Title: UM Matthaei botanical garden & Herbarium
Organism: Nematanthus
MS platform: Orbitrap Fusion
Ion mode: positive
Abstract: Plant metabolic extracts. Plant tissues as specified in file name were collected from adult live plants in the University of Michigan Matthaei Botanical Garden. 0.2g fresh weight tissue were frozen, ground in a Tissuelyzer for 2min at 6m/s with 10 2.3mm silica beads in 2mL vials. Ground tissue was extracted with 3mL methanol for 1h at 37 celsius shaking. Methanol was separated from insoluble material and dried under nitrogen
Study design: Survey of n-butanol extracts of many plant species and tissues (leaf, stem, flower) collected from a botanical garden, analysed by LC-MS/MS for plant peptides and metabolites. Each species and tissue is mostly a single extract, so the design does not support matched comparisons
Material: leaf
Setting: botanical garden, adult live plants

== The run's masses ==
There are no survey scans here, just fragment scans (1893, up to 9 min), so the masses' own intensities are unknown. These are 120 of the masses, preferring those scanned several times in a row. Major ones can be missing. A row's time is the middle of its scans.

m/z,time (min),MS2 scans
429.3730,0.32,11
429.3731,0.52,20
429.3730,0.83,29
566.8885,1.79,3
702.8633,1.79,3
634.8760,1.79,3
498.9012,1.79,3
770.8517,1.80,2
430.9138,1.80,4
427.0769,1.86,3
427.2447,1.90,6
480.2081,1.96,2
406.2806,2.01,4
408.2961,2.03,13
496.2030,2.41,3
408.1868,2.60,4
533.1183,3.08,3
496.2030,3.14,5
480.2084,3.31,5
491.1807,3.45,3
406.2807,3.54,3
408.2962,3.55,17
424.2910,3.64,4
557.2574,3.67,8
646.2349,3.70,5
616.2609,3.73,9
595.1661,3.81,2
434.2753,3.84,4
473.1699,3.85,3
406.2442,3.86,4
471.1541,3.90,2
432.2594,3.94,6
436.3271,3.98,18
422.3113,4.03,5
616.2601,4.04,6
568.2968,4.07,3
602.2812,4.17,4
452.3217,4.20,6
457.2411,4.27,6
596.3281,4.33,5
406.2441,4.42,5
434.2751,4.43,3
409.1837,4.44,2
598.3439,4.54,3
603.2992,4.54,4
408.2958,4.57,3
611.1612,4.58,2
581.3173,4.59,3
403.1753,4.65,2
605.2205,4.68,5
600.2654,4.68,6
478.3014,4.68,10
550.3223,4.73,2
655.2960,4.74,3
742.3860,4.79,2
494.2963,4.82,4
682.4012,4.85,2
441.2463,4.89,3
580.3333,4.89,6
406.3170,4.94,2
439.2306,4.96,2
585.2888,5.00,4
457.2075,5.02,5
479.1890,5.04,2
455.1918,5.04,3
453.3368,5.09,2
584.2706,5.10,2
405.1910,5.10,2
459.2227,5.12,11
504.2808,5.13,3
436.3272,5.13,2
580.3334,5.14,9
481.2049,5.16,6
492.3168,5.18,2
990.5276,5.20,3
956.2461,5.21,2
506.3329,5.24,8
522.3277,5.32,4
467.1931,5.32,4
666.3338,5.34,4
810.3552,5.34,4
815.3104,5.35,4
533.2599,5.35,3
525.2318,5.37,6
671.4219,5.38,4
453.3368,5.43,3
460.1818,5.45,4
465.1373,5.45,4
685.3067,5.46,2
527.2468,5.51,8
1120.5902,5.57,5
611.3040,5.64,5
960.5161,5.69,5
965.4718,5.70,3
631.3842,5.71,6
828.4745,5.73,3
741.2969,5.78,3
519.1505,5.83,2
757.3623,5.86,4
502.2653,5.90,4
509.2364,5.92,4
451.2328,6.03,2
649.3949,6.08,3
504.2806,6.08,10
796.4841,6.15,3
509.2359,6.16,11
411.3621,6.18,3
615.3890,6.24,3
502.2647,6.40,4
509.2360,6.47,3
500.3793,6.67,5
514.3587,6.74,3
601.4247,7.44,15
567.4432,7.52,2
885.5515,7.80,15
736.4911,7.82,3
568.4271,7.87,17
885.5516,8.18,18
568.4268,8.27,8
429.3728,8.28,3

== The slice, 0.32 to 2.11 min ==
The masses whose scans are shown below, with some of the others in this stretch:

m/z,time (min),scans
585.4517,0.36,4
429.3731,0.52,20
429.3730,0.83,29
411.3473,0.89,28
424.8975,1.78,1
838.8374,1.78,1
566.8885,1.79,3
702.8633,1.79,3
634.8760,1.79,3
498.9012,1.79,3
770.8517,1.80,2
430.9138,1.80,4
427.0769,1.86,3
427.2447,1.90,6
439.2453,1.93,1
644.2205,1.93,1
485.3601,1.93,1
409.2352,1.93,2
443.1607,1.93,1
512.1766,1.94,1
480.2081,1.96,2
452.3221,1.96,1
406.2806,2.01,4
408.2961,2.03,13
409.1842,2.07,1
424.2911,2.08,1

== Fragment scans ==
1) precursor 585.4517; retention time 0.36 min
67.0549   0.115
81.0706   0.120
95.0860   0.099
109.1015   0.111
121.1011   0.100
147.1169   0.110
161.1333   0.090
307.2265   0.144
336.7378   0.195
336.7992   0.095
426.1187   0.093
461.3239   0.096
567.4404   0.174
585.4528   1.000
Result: The ion is C37H61O5+. (p = 0.94).
Peak assignments: 585.4528: precursor; 567.4404: C37H59O4+ (H2O lost); 307.2265: C19H31O3+; 161.1333: C12H17+; 147.1169: C11H15+; 121.1011: C9H13+; 109.1015: C8H13+; 95.0860: C7H11+; 81.0706: C6H9+; 67.0549: C5H7+

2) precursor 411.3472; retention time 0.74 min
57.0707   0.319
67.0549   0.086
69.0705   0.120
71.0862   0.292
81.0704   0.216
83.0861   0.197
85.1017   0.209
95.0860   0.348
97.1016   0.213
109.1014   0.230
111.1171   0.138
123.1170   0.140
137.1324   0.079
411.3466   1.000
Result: Best ion formula, uncertain: C25H47O4+.
Peak assignments: 411.3466: precursor; 137.1324: C10H17+; 123.1170: C9H15+; 111.1171: C8H15+; 109.1014: C8H13+; 97.1016: C7H13+; 95.0860: C7H11+; 85.1017: C6H13+; 83.0861: C6H11+; 81.0704: C6H9+; 71.0862: C5H11+; 69.0705: C5H9+; 67.0549: C5H7+; 57.0707: C4H9+

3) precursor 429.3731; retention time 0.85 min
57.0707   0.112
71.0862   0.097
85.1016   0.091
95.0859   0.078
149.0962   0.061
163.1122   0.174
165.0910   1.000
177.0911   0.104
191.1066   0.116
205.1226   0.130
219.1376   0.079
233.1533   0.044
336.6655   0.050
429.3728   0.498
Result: The ion is C29H49O2+. (p = 0.99). Likely class: Prenol lipids.
Peak assignments: 429.3728: precursor; 233.1533: C15H21O2+; 219.1376: C14H19O2+; 205.1226: C13H17O2+; 191.1066: C12H15O2+; 177.0911: C11H13O2+; 165.0910: C10H13O2+; 163.1122: C11H15O+; 149.0962: C10H13O+; 95.0859: C7H11+; 85.1016: C6H13+; 71.0862: C5H11+; 57.0707: C4H9+

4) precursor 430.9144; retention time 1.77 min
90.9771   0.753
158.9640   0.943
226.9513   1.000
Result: Likely salt cluster ion. (p = 0.80)

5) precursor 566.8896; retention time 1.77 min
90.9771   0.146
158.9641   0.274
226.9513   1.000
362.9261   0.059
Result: Likely salt cluster ion. (p = 0.80)

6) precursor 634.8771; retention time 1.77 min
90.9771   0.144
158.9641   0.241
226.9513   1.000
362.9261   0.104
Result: Likely salt cluster ion. (p = 0.80)

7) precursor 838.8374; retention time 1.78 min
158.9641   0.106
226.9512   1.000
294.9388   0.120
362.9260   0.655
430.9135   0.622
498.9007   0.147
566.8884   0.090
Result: Likely salt cluster ion. (p = 0.89)

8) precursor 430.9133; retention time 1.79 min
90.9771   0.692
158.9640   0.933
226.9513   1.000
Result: Likely salt cluster ion. (p = 0.80)

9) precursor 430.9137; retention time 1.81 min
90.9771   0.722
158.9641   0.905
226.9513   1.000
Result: Likely salt cluster ion. (p = 0.80)

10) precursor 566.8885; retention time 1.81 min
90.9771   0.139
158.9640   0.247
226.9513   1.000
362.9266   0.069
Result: Likely salt cluster ion. (p = 0.80)

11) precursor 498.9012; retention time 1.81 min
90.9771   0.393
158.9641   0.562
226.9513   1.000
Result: Likely salt cluster ion. (p = 0.96)

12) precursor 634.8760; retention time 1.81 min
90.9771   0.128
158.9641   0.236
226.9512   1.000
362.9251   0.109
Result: Likely salt cluster ion. (p = 0.80)

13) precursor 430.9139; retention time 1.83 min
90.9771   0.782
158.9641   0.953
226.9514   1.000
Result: Likely salt cluster ion. (p = 0.80)

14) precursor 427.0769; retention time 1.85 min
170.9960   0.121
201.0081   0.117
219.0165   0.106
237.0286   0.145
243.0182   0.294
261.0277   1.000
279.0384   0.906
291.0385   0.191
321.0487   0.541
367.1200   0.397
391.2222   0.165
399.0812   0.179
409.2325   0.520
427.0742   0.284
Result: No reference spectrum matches. Candidate ion formulas, none certain: C20H15N2O9+ 0.71. The first would be C20H14N2O9 as [M+H]+. Neutral losses: CO to 399.0812.

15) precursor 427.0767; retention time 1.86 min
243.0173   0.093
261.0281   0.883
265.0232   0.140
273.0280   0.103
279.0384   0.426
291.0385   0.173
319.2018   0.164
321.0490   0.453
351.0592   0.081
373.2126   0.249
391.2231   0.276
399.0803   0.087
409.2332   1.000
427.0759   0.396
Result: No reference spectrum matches. No confident formula. Neutral losses: C6H10O5 to 265.0232.

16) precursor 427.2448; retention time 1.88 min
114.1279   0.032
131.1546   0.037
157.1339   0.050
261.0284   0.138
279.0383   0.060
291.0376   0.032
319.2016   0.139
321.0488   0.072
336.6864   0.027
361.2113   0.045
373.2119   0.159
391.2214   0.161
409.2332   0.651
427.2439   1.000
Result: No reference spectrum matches. Candidate ion formulas, none certain: C21H35N2O7+ 0.48. Neutral losses: H2O to 409.2332, 3 H2O to 373.2119. Low-mass fragments fit 157.1339 C8H17N2O+, 131.1546 C7H19N2+.

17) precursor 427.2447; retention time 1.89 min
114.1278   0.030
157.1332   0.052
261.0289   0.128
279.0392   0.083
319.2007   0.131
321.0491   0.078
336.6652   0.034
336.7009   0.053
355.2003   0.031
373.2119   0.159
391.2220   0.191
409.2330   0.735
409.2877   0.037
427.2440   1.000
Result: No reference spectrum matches. Candidate ion formulas, none certain: C21H35N2O7+ 0.60. The first would be C21H34N2O7 as [M+H]+. Under C21H35N2O7+: fragments: 409.2330 C21H33N2O6+, 391.2220 C21H31N2O5+, 373.2119 C21H29N2O4+, 355.2003 C21H27N2O3+, 319.2007 C18H27N2O3+, 157.1332 C8H17N2O+, 114.1278 C7H16N+. Neutral losses: H2O to 409.2330, 3 H2O to 373.2119.

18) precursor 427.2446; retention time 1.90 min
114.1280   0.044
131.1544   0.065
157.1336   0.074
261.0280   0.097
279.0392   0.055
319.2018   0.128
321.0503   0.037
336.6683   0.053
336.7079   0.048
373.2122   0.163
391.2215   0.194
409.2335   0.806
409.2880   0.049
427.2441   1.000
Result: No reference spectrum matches. Candidate ion formulas, none certain: C21H35N2O7+ 0.77. The first would be C21H34N2O7 as [M+H]+. Under C21H35N2O7+: fragments: 409.2335 C21H33N2O6+, 391.2215 C21H31N2O5+, 373.2122 C21H29N2O4+, 319.2018 C18H27N2O3+, 157.1336 C8H17N2O+, 131.1544 C7H19N2+, 114.1280 C7H16N+. Neutral losses: H2O to 409.2335, 3 H2O to 373.2122.

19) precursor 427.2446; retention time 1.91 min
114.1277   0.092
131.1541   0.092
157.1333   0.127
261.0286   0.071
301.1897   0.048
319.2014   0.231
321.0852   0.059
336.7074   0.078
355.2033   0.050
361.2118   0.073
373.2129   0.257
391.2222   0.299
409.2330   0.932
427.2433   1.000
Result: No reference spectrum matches. Candidate ion formulas, none certain: C21H35N2O7+ 0.80. The first would be C21H34N2O7 as [M+H]+. Under C21H35N2O7+: assigned product ions: 409.2330 C21H33N2O6+, 391.2222 C21H31N2O5+, 373.2129 C21H29N2O4+, 361.2118 C20H29N2O4+, 319.2014 C18H27N2O3+, 157.1333 C8H17N2O+, 131.1541 C7H19N2+, 114.1277 C7H16N+. Neutral losses: H2O to 409.2330, 2 H2O to 391.2222, 3 H2O to 373.2129.

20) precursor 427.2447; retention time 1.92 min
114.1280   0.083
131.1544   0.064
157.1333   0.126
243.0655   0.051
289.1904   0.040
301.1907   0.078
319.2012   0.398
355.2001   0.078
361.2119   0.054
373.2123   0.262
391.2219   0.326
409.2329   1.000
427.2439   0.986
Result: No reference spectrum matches. Candidate ion formulas, none certain: C21H35N2O7+ 0.73. The first would be C21H34N2O7 as [M+H]+. Under C21H35N2O7+: peaks explained: 409.2329 C21H33N2O6+, 391.2219 C21H31N2O5+, 373.2123 C21H29N2O4+, 361.2119 C20H29N2O4+, 355.2001 C21H27N2O3+, 319.2012 C18H27N2O3+, 301.1907 C18H25N2O2+, 289.1904 C17H25N2O2+, 157.1333 C8H17N2O+, 131.1544 C7H19N2+, 114.1280 C7H16N+. Neutral losses: H2O to 409.2329, 3 H2O to 373.2123.

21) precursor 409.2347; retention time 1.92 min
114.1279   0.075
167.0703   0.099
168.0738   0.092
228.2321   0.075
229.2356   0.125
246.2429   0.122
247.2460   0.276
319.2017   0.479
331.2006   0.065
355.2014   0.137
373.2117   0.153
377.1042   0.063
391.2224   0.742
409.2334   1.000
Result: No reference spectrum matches. No confident formula. Low-mass fragments fit 114.1279 C7H16N+.

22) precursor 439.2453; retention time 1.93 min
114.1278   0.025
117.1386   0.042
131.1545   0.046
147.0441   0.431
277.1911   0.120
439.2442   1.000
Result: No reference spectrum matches. Candidate ion formulas, none certain: C23H31N6O3+ 0.11; C22H35N2O7+ 0.10. Neutral losses: C6H10O5 to 277.1911. Low-mass fragments fit 131.1545 C7H19N2+, 117.1386 C6H17N2+, 114.1278 C7H16N+.

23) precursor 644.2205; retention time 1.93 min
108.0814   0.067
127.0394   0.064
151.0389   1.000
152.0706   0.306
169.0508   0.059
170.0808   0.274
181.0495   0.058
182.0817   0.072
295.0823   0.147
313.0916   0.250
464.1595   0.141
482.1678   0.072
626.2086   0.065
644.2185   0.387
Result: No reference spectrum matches. No confident formula. Low-mass fragments fit 169.0508 C9H5N4+, 152.0706 C8H10NO2+, 127.0394 C6H7O3+, 108.0814 C7H10N+.

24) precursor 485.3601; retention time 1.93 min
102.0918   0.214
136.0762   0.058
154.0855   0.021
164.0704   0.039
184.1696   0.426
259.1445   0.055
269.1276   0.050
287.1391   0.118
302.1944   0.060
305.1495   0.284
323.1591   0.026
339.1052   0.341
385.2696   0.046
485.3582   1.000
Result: Best ion formula, uncertain: C26H49N2O6+. A better scan would help confirm this.

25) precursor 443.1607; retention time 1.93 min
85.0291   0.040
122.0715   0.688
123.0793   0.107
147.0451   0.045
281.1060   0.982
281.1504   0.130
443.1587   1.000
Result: Best ion formula, uncertain: C18H27N4O7S+. (p = 0.67).
Peak assignments: 443.1587: precursor; 281.1504: C14H21N2O4+; 281.1060: C12H17N4O2S+; 123.0793: C6H9N3+•; 122.0715: C6H8N3+; 85.0291: C4H5O2+
Ranked candidates for C18H26N4O7S [M+H]+: Cc1ncc(Cn2c(C)c(CCOC3OC(CO)C(O)C(O)C3O)sc2=O)c(N)n1 (in silico), p=17%; none of these, p=83%

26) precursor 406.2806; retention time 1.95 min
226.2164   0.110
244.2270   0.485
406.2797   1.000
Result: C20H40NO7+; most likely C20H39NO7 as [M+H]+. No structure assigned. (p = 0.70).
Peak assignments: 406.2797: precursor; 244.2270: C14H30NO2+; 226.2164: C14H28NO+
Ranked candidates for C20H39NO7 [M+H]+: CCCCCCCCCCCC(=O)NCCOC1OC(CO)C(O)C(O)C1O, p=20%; CCCCCCCCCCCCNC(=O)COC1OC(CO)C(O)C(O)C1O, p=3%; none of these, p=77%

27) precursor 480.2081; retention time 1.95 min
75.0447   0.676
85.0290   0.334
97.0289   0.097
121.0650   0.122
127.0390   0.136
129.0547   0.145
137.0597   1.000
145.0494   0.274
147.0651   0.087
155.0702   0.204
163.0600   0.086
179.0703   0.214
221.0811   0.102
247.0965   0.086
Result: Tentatively Verbasoside, CC1OC(OC2C(O)C(CO)OC(OCCc3ccc(O)c(O)c3)C2O)C(O)C(O)C1O or a related isomer (C20H30O12, [M+NH4]+). (p = 0.52).
Peak assignments: 247.0965: C14H15O4+; 221.0811: C12H13O4+; 179.0703: C10H11O3+; 163.0600: C6H11O5+; 155.0702: C8H11O3+; 147.0651: C6H11O4+; 145.0494: C6H9O4+; 137.0597: C8H9O2+; 129.0547: C6H9O3+; 127.0390: C6H7O3+; 121.0650: C8H9O+; 97.0289: C5H5O2+; 85.0290: C4H5O2+; 75.0447: C3H7O2+

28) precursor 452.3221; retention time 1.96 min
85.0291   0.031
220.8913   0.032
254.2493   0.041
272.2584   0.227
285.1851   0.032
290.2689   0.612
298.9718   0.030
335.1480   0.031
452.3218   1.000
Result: C22H46NO8+; most likely C22H45NO8 as [M+H]+. No structure assigned. (p = 0.71).
Peak assignments: 452.3218: precursor; 290.2689: C16H36NO3+; 272.2584: C16H34NO2+; 85.0291: C4H5O2+

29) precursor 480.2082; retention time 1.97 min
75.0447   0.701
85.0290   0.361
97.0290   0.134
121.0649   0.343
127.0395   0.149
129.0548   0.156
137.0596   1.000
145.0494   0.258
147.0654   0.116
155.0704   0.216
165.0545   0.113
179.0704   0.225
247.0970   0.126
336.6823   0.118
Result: Tentatively Verbasoside, CC1OC(OC2C(O)C(CO)OC(OCCc3ccc(O)c(O)c3)C2O)C(O)C(O)C1O or a related isomer (C20H30O12, [M+NH4]+). (p = 0.51).
Peak assignments: 247.0970: C14H15O4+; 179.0704: C10H11O3+; 165.0545: C9H9O3+; 155.0704: C8H11O3+; 147.0654: C6H11O4+; 145.0494: C6H9O4+; 137.0596: C8H9O2+; 129.0548: C6H9O3+; 127.0395: C6H7O3+; 121.0649: C8H9O+; 97.0290: C5H5O2+; 85.0290: C4H5O2+; 75.0447: C3H7O2+

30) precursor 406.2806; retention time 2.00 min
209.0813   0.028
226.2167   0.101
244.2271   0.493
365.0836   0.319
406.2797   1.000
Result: Best ion formula, uncertain: C20H40NO7+. A better scan would help confirm this. (p = 0.70).
Peak assignments: 406.2797: precursor; 244.2271: C14H30NO2+; 226.2167: C14H28NO+; 209.0813: C11H13O4+
Ranked candidates for C20H39NO7 [M+H]+: CCCCCCCCCCCC(=O)NCCOC1OC(CO)C(O)C(O)C1O, p=23%; none of these, p=77%

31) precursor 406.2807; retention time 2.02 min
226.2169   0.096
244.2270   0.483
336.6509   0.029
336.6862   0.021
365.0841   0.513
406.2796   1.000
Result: Best ion formula, uncertain: C20H40NO7+. A better scan would help confirm this. (p = 0.70).
Peak assignments: 406.2796: precursor; 244.2270: C14H30NO2+; 226.2169: C14H28NO+
Ranked candidates for C20H39NO7 [M+H]+: CCCCCCCCCCCC(=O)NCCOC1OC(CO)C(O)C(O)C1O, p=23%; none of these, p=77%

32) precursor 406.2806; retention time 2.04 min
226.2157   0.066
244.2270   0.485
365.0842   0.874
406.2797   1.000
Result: Best ion formula, uncertain: C20H40NO7+. A better scan would help confirm this.

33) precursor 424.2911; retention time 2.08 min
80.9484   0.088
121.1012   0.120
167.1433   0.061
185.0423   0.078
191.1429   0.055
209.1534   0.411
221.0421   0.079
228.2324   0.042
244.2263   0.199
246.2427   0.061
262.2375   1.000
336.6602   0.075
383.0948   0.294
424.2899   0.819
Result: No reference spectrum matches. Candidate ion formulas, none certain: C20H42NO8+ 0.49. Neutral losses: C6H10O5 to 262.2375, C6H12O6 to 244.2263. Low-mass fragments fit 167.1433 C11H19O+, 121.1012 C9H13+.

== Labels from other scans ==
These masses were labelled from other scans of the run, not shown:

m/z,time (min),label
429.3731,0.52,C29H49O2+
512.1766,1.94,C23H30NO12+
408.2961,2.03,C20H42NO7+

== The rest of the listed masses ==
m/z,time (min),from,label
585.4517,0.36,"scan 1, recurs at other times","C37H61O5+ (perhaps background, or a peak's tail)"
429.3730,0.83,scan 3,C29H49O2+
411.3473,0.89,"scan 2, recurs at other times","tentatively C25H47O4+ (perhaps background, or a peak's tail)"
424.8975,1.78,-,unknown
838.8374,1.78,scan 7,probably a salt cluster ion
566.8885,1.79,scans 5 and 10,probably a salt cluster ion
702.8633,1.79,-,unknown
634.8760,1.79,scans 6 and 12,probably a salt cluster ion
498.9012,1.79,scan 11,probably a salt cluster ion
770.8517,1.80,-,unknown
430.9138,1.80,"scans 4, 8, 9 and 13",probably a salt cluster ion
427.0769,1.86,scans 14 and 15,unknown
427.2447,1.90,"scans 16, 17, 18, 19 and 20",unknown
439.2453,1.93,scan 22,unknown
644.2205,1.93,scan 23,unknown
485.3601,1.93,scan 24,tentatively C26H49N2O6+
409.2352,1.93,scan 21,unknown
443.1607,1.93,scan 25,tentatively C18H27N4O7S+
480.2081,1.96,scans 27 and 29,"tentatively Verbasoside or an isomer, C20H30O12 [M+NH4]+"
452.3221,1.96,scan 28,probably C22H45NO8 [M+H]+
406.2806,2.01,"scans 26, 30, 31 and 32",probably C20H39NO7 [M+H]+
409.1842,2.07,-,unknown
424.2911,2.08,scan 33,unknown